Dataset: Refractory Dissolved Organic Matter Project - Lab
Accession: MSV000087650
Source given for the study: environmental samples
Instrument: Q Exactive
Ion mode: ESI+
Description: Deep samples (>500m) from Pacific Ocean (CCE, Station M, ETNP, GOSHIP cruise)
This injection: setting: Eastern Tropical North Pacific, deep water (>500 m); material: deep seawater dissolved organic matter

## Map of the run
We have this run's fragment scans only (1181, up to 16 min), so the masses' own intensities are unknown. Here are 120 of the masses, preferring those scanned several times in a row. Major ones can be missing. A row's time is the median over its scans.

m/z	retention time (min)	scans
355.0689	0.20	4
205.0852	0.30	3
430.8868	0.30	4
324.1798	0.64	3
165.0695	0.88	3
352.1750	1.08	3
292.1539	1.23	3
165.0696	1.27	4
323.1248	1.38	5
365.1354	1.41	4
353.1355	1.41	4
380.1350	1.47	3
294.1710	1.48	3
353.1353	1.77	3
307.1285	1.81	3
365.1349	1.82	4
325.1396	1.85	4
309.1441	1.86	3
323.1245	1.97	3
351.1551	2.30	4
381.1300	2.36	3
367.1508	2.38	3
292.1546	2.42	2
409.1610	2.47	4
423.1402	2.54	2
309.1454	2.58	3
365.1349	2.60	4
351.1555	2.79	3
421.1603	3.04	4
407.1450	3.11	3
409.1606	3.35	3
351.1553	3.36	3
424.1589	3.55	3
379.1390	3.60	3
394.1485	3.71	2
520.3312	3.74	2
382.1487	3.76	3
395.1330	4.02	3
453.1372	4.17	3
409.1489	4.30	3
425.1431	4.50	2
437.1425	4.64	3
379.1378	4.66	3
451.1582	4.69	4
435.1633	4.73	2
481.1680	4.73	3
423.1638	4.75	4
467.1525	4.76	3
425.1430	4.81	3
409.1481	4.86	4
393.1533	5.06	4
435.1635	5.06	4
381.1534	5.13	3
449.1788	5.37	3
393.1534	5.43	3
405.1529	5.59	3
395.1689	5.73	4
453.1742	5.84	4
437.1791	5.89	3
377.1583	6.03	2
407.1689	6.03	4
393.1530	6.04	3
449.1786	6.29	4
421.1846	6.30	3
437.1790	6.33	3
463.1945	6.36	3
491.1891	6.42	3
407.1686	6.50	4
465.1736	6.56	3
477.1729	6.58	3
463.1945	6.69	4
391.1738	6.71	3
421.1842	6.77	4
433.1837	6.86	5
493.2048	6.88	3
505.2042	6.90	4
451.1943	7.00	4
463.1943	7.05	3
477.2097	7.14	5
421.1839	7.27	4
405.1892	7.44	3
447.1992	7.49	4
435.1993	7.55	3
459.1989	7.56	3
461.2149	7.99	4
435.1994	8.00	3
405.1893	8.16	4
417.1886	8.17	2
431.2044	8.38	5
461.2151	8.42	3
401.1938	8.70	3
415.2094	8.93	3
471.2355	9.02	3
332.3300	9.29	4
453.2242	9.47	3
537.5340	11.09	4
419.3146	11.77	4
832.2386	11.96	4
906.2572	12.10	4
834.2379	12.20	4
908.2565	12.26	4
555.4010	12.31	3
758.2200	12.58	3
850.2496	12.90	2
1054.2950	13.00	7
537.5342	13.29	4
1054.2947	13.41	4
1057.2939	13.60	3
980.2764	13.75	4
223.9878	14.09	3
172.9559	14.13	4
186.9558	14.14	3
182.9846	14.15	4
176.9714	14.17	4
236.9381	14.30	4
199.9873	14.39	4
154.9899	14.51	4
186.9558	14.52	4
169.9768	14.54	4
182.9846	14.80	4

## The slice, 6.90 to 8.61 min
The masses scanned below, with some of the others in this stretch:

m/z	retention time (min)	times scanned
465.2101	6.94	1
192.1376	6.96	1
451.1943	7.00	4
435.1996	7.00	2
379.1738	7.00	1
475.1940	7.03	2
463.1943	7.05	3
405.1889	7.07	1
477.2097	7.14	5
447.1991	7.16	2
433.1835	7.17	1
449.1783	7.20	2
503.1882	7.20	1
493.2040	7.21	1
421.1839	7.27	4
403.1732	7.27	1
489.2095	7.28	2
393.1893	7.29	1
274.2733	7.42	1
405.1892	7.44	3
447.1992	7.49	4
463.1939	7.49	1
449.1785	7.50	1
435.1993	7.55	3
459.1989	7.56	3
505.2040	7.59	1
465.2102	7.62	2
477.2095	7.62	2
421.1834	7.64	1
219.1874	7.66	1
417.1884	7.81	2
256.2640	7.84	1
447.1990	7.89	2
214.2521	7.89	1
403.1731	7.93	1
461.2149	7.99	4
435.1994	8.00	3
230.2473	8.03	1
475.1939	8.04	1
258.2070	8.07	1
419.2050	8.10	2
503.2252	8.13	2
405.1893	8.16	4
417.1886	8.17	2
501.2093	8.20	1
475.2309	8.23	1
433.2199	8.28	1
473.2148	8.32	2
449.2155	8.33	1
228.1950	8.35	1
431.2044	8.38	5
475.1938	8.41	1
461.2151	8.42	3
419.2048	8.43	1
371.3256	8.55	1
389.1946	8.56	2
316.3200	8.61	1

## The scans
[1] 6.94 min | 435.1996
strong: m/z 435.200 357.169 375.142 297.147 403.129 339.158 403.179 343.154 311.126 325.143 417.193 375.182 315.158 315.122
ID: C23H31O8+; most likely C23H30O8 as [M+H]+. No structure assigned. Estimated probability 0.89.
Fragment ions:
- 435.200 = precursor
- 375.142 = C20H23O7+ (loss of C3H8O)
- 357.169 = C21H25O5+ (loss of C2H6O3)
- 343.154 = C20H23O5+ (loss of C3H8O3)
- 339.158 = C21H23O4+
- 325.143 = C20H21O4+
- 315.158 = C19H23O4+
- 315.122 = C18H19O5+
- 297.147 = C19H21O3+

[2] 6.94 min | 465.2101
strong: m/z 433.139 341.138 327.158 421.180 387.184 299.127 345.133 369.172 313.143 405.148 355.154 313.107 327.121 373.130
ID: Best ion formula, uncertain: C24H33O9+.

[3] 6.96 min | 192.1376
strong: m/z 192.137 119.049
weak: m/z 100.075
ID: Composition C12H18NO+; not identified further. Estimated probability 1.00. Likely class: Benzene and substituted derivatives.
Fragment ions:
- 192.137 = precursor
- 119.049 = C8H7O+ (loss of C4H11N)
- 100.075 = C5H10NO+ (loss of C7H8)

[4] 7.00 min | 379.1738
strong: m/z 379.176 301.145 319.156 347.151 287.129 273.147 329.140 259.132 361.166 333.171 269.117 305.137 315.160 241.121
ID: Composition C20H27O7+; not identified further. A better scan would help confirm this.

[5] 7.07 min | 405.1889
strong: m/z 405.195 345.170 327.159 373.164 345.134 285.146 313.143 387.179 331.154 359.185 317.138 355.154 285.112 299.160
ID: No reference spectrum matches. Formula: undetermined.

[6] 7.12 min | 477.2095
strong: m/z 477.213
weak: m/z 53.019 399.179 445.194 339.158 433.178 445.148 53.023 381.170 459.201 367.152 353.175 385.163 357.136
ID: Composition C25H33O9+; not identified further. A better scan would help confirm this.

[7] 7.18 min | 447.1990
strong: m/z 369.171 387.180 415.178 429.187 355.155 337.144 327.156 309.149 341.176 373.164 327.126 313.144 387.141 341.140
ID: Best ion formula, uncertain: C24H31O8+. A better scan would help confirm this.

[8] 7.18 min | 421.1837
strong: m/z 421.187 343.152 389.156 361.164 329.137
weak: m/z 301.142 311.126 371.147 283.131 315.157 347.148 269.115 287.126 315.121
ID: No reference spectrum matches. Formula: undetermined. Losses from the precursor: CH4O to 389.156.

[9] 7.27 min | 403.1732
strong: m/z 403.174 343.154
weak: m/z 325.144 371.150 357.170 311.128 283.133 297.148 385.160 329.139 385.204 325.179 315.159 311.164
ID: Likely metal adduct ion. Estimated probability 0.57.

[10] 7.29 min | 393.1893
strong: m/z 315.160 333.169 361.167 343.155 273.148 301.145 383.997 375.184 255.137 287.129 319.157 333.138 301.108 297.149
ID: Composition C21H29O7+; not identified further. A better scan would help confirm this.

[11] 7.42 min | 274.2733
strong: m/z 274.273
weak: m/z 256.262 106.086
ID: Composition C16H36NO2+; not identified further. A better scan would help confirm this. Estimated probability 0.97.
Chance of each structure:
- Palmitic acid, CCCCCCCCCCCCCCCC(=O)O as [M+NH4]+, p=0.09
- Lauryldiethanolamine, CCCCCCCCCCCCN(CCO)CCO as [M+H]+, p=0.04
- other, p=0.87
Fragment ions:
- 274.273 = precursor
- 256.262 = C16H34NO+ (loss of H2O)
- 106.086 = C4H12NO2+

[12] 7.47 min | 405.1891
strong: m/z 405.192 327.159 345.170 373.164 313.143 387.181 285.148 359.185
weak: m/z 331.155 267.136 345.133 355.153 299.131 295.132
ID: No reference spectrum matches. Formula candidates: C22H29O7+, score 0.88. If right, neutral C22H28O7, [M+H]+. If C22H29O7+: assigned ions: 373.164 C21H25O6+, 355.153 C21H23O5+, 345.170 C20H25O5+, 345.133 C19H21O6+, 327.159 C20H23O4+, 313.143 C19H21O4+, 295.132 C19H19O3+, 285.148 C18H21O3+, 267.136 C18H19O2+.

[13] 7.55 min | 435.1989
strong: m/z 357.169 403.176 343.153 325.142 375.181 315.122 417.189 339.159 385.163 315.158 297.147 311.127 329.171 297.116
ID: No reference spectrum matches. Formula: undetermined. Losses from the precursor: H2O to 417.189.

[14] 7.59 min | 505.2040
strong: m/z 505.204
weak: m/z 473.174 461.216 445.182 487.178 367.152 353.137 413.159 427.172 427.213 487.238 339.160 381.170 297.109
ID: Best ion formula, uncertain: C24H34NaO10+. Estimated probability 0.62.
Fragment ions:
- 505.204 = precursor
- 445.182 = C22H30NaO8+ (loss of C2H4O2)
- 413.159 = C23H25O7+
- 381.170 = C23H25O5+
- 367.152 = C22H23O5+
- 353.137 = C21H21O5+
- 297.109 = C16H18NaO4+

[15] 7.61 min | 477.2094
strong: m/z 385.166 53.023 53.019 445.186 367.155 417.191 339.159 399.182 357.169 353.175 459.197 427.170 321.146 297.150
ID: Composition C25H33O9+; not identified further. A better scan would help confirm this.

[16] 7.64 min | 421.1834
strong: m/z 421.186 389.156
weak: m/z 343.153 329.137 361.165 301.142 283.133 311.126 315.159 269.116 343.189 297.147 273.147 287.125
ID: C22H29O8+; most likely C22H28O8 as [M+H]+. No structure assigned. Estimated probability 0.88.
Fragment ions:
- 421.186 = precursor
- 343.189 = C21H27O4+ (loss of CH2O4)
- 343.153 = C20H23O5+ (loss of C2H6O3)
- 329.137 = C19H21O5+ (loss of C3H8O3)
- 315.159 = C19H23O4+
- 311.126 = C19H19O4+
- 301.142 = C18H21O4+
- 297.147 = C19H21O3+
- 283.133 = C18H19O3+
- 273.147 = C17H21O3+
- 269.116 = C17H17O3+

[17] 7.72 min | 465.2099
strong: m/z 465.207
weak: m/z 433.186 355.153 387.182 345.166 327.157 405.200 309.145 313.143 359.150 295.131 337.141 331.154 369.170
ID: Best ion formula, uncertain: C24H33O9+. A better scan would help confirm this. Estimated probability 0.85.
Chance of each structure for C24H32O9 [M+H]+:
- CCCC(=O)OC1C(=O)OC2CC3C(C)=CC(=O)C(O)C3(C)C3C4(O)OCC23C1C(C)C4O, p=0.11
- CC1=CC(=O)C(O)C2(C)C1CC1OC(=O)C(OC(=O)C(C)C)C3C4(C)OCC13C2C(O)C4O, p=0.06
- other, p=0.83
Fragment ions:
- 465.207 = precursor
- 355.153 = C21H23O5+
- 337.141 = C21H21O4+
- 331.154 = C19H23O5+
- 327.157 = C20H23O4+
- 313.143 = C19H21O4+

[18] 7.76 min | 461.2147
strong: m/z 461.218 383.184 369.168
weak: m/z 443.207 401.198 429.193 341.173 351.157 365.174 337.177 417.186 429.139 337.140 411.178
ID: Best ion formula, uncertain: C25H33O8+. A better scan would help confirm this.

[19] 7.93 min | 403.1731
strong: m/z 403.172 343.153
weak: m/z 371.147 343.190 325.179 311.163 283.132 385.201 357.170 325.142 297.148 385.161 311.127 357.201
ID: C22H27O7+; most likely C22H26O7 as [M+H]+. No structure assigned. Estimated probability 0.80.
Fragment ions:
- 403.172 = precursor
- 385.161 = C22H25O6+ (loss of H2O)
- 371.147 = C21H23O6+ (loss of CH4O)
- 343.153 = C20H23O5+ (loss of C2H4O2)
- 325.179 = C21H25O3+ (loss of CH2O4)
- 325.142 = C20H21O4+ (loss of C2H6O3)
- 311.163 = C20H23O3+ (loss of C2H4O4)
- 311.127 = C19H19O4+ (loss of C3H8O3)
- 297.148 = C19H21O3+
- 283.132 = C18H19O3+

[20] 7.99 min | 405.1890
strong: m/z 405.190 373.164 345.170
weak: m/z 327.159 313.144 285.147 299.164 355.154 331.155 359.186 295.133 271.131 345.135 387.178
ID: C22H29O7+; most likely C22H28O7 as [M+H]+. No structure assigned.

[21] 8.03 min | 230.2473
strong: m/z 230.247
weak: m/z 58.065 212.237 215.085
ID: C14H32NO+; most likely C14H31NO as [M+H]+. No structure assigned. Estimated probability 0.83.
Chance of each structure for C14H31NO [M+H]+:
- 12-(dimethylamino)dodecan-6-ol, CCCCCC(O)CCCCCCN(C)C, p=0.10
- CCCCCCCCC(CN(C)C)C(C)O (in silico), p=0.07
- 1-(dimethylamino)dodecan-3-ol, CCCCCCCCCC(O)CCN(C)C, p=0.04
- other, p=0.79
Fragment ions:
- 230.247 = precursor
- 212.237 = C14H30N+ (loss of H2O)
- 58.065 = C3H8N+

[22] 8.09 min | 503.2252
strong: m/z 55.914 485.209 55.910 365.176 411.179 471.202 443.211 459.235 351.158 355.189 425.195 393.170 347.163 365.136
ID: Best ion formula, uncertain: C27H35O9+. A better scan would help confirm this. Estimated probability 0.80.
Fragment ions:
- 459.235 = C26H35O7+ (loss of CO2)
- 425.195 = C25H29O6+ (loss of C2H6O3)
- 411.179 = C24H27O6+ (loss of C3H8O3)
- 393.170 = C24H25O5+
- 355.189 = C22H27O4+
- 351.158 = C22H23O4+

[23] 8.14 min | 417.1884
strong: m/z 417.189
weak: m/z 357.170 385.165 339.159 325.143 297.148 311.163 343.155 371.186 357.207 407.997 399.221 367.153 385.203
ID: Best ion formula, uncertain: C23H29O7+. Possibly formed in the source. Estimated probability 0.86.
Fragment ions:
- 417.189 = precursor
- 367.153 = C22H23O5+
- 357.170 = C21H25O5+ (loss of C2H4O2)
- 339.159 = C21H23O4+ (loss of C2H6O3)
- 325.143 = C20H21O4+ (loss of C3H8O3)
- 311.163 = C20H23O3+
- 297.148 = C19H21O3+

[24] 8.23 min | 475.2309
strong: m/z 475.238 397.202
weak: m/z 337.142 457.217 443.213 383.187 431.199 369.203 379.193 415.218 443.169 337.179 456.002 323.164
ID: Best ion formula, uncertain: C26H35O8+.

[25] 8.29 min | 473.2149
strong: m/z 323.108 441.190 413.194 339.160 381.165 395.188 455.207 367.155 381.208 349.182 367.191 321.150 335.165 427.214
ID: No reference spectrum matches. Formula: undetermined. Losses from the precursor: C2H4O2 to 413.194.

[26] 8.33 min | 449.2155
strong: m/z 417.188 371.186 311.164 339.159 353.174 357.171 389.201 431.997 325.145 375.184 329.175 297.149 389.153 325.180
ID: C24H33O8+; most likely C24H32O8 as [M+H]+. No structure assigned.

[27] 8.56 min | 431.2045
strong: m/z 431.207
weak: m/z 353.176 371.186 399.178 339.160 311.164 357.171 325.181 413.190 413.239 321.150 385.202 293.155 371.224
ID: Composition C24H31O7+; not identified further. A better scan would help confirm this.

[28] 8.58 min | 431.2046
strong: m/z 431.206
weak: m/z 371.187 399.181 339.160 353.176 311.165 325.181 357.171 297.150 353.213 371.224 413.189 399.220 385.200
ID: Composition C24H31O7+; not identified further. A better scan would help confirm this.

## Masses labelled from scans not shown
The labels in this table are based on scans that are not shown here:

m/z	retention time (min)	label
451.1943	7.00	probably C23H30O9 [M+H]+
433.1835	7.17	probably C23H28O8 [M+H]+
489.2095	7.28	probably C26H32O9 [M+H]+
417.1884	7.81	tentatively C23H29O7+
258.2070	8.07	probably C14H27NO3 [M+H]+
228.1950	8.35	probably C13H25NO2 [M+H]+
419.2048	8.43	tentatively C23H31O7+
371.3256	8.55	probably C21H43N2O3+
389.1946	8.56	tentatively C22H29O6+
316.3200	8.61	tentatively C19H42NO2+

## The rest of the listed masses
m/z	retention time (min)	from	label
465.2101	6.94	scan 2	tentatively C24H33O9+
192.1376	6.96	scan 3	C12H18NO+
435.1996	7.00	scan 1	probably C23H30O8 [M+H]+
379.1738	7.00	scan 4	probably C20H27O7+
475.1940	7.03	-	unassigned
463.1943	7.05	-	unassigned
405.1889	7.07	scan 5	unassigned
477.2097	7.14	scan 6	probably C25H33O9+
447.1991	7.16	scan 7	tentatively C24H31O8+
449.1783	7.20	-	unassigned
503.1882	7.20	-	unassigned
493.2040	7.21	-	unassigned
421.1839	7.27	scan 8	unassigned
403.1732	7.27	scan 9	probably a metal adduct ion
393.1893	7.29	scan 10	probably C21H29O7+
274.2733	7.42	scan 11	probably C16H36NO2+
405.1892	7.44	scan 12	unassigned
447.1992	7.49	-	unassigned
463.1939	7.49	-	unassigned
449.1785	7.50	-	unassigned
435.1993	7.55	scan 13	unassigned
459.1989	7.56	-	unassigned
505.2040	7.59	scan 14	tentatively C24H34NaO10+
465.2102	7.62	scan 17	tentatively C24H33O9+
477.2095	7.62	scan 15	probably C25H33O9+
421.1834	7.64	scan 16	probably C22H28O8 [M+H]+
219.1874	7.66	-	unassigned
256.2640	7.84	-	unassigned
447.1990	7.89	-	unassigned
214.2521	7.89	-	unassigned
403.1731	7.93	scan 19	probably C22H26O7 [M+H]+
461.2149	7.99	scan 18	tentatively C25H33O8+
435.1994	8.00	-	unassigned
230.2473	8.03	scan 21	probably C14H31NO [M+H]+
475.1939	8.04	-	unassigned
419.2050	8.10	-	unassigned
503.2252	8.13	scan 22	tentatively C27H35O9+
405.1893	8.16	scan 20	probably C22H28O7 [M+H]+
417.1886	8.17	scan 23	tentatively C23H29O7+
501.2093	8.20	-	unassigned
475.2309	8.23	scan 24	tentatively C26H35O8+
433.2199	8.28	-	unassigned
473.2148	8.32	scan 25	unassigned
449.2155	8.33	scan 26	probably C24H32O8 [M+H]+
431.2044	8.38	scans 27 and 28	probably C24H31O7+
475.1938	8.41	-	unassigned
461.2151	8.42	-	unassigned